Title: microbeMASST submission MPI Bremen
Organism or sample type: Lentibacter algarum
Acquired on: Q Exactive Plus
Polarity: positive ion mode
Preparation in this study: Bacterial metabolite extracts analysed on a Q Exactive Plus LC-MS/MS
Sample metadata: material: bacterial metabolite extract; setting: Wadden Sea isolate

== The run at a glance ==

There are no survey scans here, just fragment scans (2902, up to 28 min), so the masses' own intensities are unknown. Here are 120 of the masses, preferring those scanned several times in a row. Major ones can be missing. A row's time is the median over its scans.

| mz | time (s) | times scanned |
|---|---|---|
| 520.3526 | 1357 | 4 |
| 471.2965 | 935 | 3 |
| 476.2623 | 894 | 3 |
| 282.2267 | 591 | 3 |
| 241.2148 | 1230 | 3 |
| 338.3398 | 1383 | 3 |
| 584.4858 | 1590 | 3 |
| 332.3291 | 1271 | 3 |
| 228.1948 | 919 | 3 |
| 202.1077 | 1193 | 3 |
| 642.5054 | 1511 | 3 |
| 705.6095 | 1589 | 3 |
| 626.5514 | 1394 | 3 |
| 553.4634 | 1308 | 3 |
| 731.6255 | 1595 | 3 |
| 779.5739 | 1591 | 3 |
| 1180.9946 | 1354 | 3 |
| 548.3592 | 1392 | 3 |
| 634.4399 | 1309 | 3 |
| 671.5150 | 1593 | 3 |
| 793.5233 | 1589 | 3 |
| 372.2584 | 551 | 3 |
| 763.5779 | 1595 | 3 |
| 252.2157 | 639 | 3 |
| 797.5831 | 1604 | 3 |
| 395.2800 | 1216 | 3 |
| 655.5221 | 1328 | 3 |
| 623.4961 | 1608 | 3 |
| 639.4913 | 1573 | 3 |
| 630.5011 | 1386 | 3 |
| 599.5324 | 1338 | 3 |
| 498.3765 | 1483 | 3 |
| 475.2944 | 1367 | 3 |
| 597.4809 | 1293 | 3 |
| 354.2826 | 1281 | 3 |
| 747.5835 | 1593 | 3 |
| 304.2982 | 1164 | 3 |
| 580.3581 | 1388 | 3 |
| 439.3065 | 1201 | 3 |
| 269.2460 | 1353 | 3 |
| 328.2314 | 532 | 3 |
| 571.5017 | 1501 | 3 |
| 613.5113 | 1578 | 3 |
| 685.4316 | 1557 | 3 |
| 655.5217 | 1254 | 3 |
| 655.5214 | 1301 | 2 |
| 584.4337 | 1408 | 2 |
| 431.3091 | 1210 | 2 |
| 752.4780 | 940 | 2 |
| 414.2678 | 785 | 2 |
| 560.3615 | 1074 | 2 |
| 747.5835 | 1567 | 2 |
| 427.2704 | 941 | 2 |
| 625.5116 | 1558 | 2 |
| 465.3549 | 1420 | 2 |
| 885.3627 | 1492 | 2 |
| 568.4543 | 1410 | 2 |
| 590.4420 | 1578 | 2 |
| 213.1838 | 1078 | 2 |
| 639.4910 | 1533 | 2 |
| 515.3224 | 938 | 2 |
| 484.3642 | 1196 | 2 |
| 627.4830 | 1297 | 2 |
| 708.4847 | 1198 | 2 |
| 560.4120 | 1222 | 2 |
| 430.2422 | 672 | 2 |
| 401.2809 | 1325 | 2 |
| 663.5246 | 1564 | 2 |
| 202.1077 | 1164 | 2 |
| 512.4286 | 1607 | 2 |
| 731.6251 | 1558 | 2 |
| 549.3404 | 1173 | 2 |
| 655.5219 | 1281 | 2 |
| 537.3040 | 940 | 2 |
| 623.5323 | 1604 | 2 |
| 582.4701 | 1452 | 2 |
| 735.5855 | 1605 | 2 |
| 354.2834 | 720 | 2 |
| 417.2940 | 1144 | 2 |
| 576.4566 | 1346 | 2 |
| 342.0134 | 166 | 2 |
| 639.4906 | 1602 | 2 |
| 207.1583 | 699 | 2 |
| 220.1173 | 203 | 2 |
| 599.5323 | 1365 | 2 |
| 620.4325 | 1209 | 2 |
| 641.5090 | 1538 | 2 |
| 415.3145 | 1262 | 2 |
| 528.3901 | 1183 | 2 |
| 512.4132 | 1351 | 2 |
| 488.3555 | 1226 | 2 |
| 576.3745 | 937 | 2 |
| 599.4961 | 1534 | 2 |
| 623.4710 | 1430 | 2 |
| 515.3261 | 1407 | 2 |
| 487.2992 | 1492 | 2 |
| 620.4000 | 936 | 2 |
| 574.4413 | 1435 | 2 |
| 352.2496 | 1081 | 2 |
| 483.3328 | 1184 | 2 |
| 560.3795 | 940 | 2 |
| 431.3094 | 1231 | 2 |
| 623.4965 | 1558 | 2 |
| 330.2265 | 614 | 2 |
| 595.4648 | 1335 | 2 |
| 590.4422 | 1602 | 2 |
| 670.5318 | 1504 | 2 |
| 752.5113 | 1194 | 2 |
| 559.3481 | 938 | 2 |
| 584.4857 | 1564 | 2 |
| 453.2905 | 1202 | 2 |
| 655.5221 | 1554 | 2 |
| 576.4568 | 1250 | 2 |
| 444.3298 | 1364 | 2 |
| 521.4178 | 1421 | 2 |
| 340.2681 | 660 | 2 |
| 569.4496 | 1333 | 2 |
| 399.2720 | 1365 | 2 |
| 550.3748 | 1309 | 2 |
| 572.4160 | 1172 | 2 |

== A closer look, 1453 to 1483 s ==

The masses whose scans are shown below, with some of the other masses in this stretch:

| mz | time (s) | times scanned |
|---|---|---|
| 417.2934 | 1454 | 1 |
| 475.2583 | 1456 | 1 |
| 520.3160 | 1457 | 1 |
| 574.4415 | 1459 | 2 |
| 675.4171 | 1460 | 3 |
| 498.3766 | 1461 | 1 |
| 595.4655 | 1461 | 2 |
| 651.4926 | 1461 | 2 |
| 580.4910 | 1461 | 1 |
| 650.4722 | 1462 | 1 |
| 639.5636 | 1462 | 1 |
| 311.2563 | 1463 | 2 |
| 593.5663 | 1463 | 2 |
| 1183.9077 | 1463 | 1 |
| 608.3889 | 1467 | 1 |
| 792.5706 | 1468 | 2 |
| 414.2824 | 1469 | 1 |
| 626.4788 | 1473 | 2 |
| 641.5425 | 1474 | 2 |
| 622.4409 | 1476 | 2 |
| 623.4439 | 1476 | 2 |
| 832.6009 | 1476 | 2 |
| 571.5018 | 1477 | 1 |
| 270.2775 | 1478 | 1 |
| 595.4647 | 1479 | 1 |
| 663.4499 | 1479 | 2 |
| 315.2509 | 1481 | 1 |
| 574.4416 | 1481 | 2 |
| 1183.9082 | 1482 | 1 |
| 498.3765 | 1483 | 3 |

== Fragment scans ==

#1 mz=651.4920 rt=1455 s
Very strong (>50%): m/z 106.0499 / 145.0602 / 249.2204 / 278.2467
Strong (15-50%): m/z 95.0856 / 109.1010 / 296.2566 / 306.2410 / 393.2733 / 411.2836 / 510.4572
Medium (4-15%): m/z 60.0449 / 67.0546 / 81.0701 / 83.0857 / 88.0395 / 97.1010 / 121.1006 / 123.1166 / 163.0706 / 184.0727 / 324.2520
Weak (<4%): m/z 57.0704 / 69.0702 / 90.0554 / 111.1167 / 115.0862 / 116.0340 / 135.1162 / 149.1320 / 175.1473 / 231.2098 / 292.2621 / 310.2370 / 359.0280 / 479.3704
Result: Fragment formulas: 278.2467 C18H32NO+, 249.2204 C17H29O+, 145.0602 C5H9N2O3+. C37H67N2O7+; most likely C37H66N2O7 as [M+H]+. No structure assigned.

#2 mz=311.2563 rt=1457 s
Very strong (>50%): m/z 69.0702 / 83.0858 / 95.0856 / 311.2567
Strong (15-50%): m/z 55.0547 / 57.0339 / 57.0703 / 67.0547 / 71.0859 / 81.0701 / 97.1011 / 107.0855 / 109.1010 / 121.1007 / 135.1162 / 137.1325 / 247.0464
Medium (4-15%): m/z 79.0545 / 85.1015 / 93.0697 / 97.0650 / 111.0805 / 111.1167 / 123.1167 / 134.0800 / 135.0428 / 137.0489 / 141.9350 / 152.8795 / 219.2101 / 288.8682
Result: A weak lead: MG 16:1, C19H36O4, [M+H-H2O]+.

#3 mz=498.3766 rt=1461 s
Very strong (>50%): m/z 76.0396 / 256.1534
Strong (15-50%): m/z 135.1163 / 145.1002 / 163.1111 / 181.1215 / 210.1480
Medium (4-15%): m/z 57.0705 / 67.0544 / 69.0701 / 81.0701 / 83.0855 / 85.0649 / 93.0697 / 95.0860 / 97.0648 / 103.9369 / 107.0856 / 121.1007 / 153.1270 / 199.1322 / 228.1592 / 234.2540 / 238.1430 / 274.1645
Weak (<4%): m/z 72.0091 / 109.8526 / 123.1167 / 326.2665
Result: Fragments: 256.1534 C13H22NO4+, 135.1163 C10H15+, 76.0396 C2H6NO2+. C28H52NO6+; most likely C28H51NO6 as [M+H]+. No structure assigned.

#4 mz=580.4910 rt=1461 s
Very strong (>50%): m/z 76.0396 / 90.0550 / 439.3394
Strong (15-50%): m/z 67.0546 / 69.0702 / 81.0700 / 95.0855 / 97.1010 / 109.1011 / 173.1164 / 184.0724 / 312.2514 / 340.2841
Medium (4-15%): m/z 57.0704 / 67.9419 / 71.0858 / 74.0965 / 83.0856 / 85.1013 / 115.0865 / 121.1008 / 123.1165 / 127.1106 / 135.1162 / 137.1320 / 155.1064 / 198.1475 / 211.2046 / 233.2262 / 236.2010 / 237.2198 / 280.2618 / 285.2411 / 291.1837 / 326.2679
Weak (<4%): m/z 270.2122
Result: Assigned ions: 439.3394 C26H47O5+, 76.0396 C2H6NO2+. [M+H]+ of C35H65NO5; a weak lead is 2-[9-[(Z)-hexadec-9-enoyl]oxyheptadecanoylamino]acetic acid, CCCCCCC=CCCCCCCCC(=O)OC(CCCCCCCC)CCCCCCCC(=O)NCC(=O)O or something close to it.
Ranked candidates for C35H65NO5 [M+H]+: 2-[9-[(Z)-hexadec-9-enoyl]oxyheptadecanoylamino]acetic acid, CCCCCCC=CCCCCCCCC(=O)OC(CCCCCCCC)CCCCCCCC(=O)NCC(=O)O 11%; 2-[8-[(Z)-heptadec-9-enoyl]oxyhexadecanoylamino]acetic acid, CCCCCCCC=CCCCCCCCC(=O)OC(CCCCCCCC)CCCCCCC(=O)NCC(=O)O 7%; none of these 82%

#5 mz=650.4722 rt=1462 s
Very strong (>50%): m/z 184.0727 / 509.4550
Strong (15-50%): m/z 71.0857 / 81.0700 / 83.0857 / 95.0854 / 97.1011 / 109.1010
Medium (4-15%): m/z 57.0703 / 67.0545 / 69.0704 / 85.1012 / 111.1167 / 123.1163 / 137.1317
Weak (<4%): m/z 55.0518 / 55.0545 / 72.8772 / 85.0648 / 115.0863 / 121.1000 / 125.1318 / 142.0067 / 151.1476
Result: Fragments: 509.4550 C32H61O4+, 184.0727 C5H15NO4P+, 109.1010 C8H13+, 97.1011 C7H13+, 95.0854 C7H11+, 81.0700 C6H9+. The ion is C34H69NO8P+.

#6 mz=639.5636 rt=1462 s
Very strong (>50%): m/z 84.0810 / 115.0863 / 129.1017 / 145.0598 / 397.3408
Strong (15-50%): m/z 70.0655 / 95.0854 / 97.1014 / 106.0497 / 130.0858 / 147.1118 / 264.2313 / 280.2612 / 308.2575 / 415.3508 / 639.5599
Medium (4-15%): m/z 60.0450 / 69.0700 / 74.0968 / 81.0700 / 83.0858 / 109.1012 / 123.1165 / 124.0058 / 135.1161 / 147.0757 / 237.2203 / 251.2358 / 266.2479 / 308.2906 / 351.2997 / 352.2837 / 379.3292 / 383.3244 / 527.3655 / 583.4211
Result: Fragment formulas: 397.3408 C23H45N2O3+, 145.0598 C5H9N2O3+, 129.1017 C6H13N2O+, 115.0863 C5H11N2O+, 106.0497 C3H8NO3+, 84.0810 C5H10N+. [M+H]+ of C38H74N2O5; a weak lead is 5-amino-2-(9-tridecanoyloxyicosanoylamino)pentanoic acid, CCCCCCCCCCCCC(=O)OC(CCCCCCCCCCC)CCCCCCCC(=O)NC(CCCN)C(=O)O or something close to it. Likely class: Carboxylic acids and derivatives.

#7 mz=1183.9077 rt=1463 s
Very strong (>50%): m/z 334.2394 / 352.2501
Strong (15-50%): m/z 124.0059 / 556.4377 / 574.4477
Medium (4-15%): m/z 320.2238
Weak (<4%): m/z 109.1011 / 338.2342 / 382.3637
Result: The ion is C64H131N2O12S2+. Another ion of the same compound would help confirm this.

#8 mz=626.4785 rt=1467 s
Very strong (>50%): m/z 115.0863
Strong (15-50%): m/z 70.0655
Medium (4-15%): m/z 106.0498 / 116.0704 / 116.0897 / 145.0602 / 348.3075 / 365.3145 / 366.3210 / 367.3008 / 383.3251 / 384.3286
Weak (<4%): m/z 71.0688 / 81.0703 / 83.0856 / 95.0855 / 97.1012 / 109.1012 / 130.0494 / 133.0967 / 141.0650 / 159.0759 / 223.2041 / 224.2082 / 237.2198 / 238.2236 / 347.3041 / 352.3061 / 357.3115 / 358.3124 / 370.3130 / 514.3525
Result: [M+H]+ of C35H64N2O7; a weak lead is CCCC=CCCCCCCCC(=O)OC(CCCCCCCC)CCCCCCCC(=O)NCC(=O)NC(CO)C(=O)O or something close to it. The selected precursor is its M+1 isotope peak.

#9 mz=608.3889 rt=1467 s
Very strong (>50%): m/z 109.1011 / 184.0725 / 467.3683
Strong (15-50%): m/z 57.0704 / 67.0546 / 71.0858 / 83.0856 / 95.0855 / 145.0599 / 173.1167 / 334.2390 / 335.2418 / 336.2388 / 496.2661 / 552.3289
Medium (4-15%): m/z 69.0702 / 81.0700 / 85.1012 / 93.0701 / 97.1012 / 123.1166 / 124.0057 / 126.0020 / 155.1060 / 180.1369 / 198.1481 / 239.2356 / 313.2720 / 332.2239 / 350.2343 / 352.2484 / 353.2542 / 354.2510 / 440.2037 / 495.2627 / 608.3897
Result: Mass differences fit C4H8 to 552.3289. Assigned product ions: 552.3289 C26H51NO9P+, 496.2661 C22H43NO9P+, 336.2388 C16H34NO6+, 184.0725 C5H15NO4P+, 173.1167 C9H17O3+, 109.1011 C8H13+. The ion is C30H59NO9P+.

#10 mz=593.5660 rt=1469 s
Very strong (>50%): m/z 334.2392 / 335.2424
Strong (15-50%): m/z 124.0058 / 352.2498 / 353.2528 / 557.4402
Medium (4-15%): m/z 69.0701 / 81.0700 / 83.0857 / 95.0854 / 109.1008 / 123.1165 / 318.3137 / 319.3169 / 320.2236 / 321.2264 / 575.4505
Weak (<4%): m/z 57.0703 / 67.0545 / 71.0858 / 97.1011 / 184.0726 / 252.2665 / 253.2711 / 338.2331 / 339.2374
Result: Small ions: 109.1008 C8H13+, 95.0854 C7H11+, 81.0700 C6H9+. No formula scored well. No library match.

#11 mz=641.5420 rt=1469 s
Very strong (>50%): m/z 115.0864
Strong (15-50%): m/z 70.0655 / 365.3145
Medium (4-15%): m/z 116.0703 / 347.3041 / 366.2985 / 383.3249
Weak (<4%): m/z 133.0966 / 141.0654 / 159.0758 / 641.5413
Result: Peaks explained: 365.3145 C22H41N2O2+, 115.0864 C5H11N2O+, 70.0655 C4H8N+. C37H73N2O6+; most likely C37H72N2O6 as [M+H]+. No structure assigned.
Ranked candidates for C37H72N2O6 [M+H]+: CC(C)CCCCCCCCCCCC(CC(=O)NC(CCCN)C(=O)O)OC(=O)CC(O)CCCCCCCCCC(C)C (in silico) 12%; CC(C)CCCCCCCCCCCC(O)CC(=O)NC(CCCN)C(=O)OC(CCCCCCCCCC(C)C)CC(=O)O (in silico) 4%; none of these 84%

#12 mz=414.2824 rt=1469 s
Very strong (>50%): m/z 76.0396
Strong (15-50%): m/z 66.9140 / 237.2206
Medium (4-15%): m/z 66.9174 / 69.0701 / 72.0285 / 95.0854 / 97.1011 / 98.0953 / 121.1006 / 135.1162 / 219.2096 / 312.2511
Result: Assigned ions: 237.2206 C16H29O+, 219.2096 C16H27+, 97.1011 C7H13+, 76.0396 C2H6NO2+. C22H40NO6+; most likely C22H39NO6 as [M+H]+. No structure assigned. Likely class: Carboxylic acids and derivatives.

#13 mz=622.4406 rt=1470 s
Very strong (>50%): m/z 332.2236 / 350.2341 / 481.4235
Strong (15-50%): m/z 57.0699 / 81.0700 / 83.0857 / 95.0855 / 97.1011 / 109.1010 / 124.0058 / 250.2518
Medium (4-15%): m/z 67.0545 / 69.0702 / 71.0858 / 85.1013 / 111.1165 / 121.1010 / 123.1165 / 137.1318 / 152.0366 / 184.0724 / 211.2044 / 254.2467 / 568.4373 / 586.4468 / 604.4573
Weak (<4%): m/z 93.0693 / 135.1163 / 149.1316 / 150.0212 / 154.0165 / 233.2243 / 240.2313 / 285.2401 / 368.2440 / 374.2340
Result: Mass differences fit C2H8NO4P to 481.4235. Peaks explained: 481.4235 C30H57O4+, 250.2518 C17H32N+, 109.1010 C8H13+. The ion is C32H65NO8P+.

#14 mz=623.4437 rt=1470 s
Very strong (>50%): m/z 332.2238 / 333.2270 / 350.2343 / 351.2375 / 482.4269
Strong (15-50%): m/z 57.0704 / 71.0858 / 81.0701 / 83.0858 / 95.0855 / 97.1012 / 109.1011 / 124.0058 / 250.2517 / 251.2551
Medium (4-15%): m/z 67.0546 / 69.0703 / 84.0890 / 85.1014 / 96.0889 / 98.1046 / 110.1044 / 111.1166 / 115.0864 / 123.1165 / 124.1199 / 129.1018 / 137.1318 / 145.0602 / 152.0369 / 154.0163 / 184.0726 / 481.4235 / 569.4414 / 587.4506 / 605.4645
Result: Mass differences fit C2H8NO4P to 482.4269. The ion is C32H65NO8P+. The selected precursor is its M+1 isotope peak.

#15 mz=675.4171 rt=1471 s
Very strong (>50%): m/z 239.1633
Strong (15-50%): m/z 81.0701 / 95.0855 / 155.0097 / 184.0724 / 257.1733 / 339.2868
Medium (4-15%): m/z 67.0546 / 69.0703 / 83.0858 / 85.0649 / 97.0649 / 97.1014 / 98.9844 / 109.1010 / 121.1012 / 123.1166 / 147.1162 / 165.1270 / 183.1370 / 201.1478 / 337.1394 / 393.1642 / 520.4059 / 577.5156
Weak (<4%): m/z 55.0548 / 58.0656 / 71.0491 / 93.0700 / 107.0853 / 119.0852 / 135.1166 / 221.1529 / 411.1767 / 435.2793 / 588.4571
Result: Small ions: 165.1270 C11H17O+, 147.1162 C11H15+, 95.0855 C7H11+, 85.0649 C5H9O+, 81.0701 C6H9+. No formula scored well. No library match.

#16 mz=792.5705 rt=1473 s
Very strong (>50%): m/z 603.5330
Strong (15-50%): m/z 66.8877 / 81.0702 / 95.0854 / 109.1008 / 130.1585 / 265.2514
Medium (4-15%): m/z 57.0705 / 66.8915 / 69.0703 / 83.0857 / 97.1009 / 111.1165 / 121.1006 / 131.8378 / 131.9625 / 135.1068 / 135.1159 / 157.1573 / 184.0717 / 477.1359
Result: Assigned product ions: 603.5330 C39H71O4+, 265.2514 C18H33O+. The ion is C42H83NO10P+. Likely class: Glycerophospholipids.

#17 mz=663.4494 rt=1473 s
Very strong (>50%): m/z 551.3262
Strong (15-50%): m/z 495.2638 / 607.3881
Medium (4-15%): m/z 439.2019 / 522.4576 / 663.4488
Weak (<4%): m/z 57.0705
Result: The precursor loses C4H8 (butene) to 607.3881. Neutral formula C42H63O4P ([M+H]+); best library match Tris(2,4-di-tert-butylphenyl)phosphate, SMILES CC(C)(C)c1ccc(OP(=O)(Oc2ccc(C(C)(C)C)cc2C(C)(C)C)Oc2ccc(C(C)(C)C)cc2C(C)(C)C)c(C(C)(C)C)c1.

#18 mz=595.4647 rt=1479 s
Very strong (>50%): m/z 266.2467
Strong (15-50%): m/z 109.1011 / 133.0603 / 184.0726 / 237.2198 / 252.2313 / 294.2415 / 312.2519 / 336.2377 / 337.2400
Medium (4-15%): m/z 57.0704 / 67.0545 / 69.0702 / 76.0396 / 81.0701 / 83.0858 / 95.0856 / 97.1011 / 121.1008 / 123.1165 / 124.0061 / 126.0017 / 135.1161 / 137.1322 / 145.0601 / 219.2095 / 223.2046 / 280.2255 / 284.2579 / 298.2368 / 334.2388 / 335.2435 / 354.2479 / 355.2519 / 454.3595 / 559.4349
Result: C34H63N2O6+; most likely C34H62N2O6 as [M+H]+. No structure assigned.

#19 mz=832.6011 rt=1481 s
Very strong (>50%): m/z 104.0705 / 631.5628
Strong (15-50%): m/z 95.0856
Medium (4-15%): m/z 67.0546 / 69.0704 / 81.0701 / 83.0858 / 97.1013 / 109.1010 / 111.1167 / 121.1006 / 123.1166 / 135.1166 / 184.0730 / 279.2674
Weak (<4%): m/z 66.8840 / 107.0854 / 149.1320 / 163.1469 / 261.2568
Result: Small ions: 104.0705 C4H10NO2+, 97.1013 C7H13+, 95.0856 C7H11+, 83.0858 C6H11+, 81.0701 C6H9+. No formula scored well. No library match.

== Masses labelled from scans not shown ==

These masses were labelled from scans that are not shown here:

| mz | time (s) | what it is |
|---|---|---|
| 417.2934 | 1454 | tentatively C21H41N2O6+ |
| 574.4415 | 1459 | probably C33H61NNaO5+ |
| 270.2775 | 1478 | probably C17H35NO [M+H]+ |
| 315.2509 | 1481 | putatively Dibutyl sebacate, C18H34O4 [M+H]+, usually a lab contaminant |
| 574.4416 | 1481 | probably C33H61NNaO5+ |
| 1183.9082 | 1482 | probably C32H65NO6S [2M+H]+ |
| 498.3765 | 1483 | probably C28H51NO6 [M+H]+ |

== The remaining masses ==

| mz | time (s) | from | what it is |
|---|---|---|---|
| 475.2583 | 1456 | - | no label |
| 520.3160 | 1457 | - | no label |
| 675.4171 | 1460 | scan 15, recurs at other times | no label (perhaps background, or a peak's tail) |
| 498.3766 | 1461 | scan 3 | probably C28H51NO6 [M+H]+ |
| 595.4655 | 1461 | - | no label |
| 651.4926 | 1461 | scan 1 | probably C37H66N2O7 [M+H]+ |
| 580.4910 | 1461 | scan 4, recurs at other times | tentatively 2-[9-[(Z)-hexadec-9-enoyl]oxyheptadecanoylamino]acetic acid or an isomer, C35H65NO5 [M+H]+ (perhaps background, or a peak's tail) |
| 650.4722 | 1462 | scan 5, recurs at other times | C34H69NO8P+ (perhaps background, or a peak's tail) |
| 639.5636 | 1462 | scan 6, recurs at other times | tentatively 5-amino-2-(9-tridecanoyloxyicosanoylamino)pentanoic acid or an isomer, C38H74N2O5 [M+H]+ (perhaps background, or a peak's tail) |
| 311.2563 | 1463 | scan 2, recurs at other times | tentatively MG 16:1, C19H36O4 [M+H-H2O]+ (perhaps background, or a peak's tail) |
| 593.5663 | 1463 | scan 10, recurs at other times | no label (perhaps background, or a peak's tail) |
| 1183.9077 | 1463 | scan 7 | probably C64H131N2O12S2+ |
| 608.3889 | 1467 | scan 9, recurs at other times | C30H59NO9P+ (perhaps background, or a peak's tail) |
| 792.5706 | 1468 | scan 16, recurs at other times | C42H83NO10P+ (perhaps background, or a peak's tail) |
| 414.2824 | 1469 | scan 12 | probably C22H39NO6 [M+H]+ |
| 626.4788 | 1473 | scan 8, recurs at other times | perhaps an isotope peak of C35H65N2O7+ (perhaps background, or a peak's tail) |
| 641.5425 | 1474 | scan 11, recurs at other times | probably C37H72N2O6 [M+H]+ (perhaps background, or a peak's tail) |
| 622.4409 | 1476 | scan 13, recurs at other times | C32H65NO8P+ (perhaps background, or a peak's tail) |
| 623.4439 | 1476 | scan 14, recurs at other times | perhaps an isotope peak of C32H65NO8P+ (perhaps background, or a peak's tail) |
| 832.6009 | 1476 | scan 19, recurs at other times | no label (perhaps background, or a peak's tail) |
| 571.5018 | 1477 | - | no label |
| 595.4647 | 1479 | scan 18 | probably C34H62N2O6 [M+H]+ |
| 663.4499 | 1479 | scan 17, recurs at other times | putatively Tris(2,4-di-tert-butylphenyl)phosphate, C42H63O4P [M+H]+, usually a lab contaminant (perhaps background, or a peak's tail) |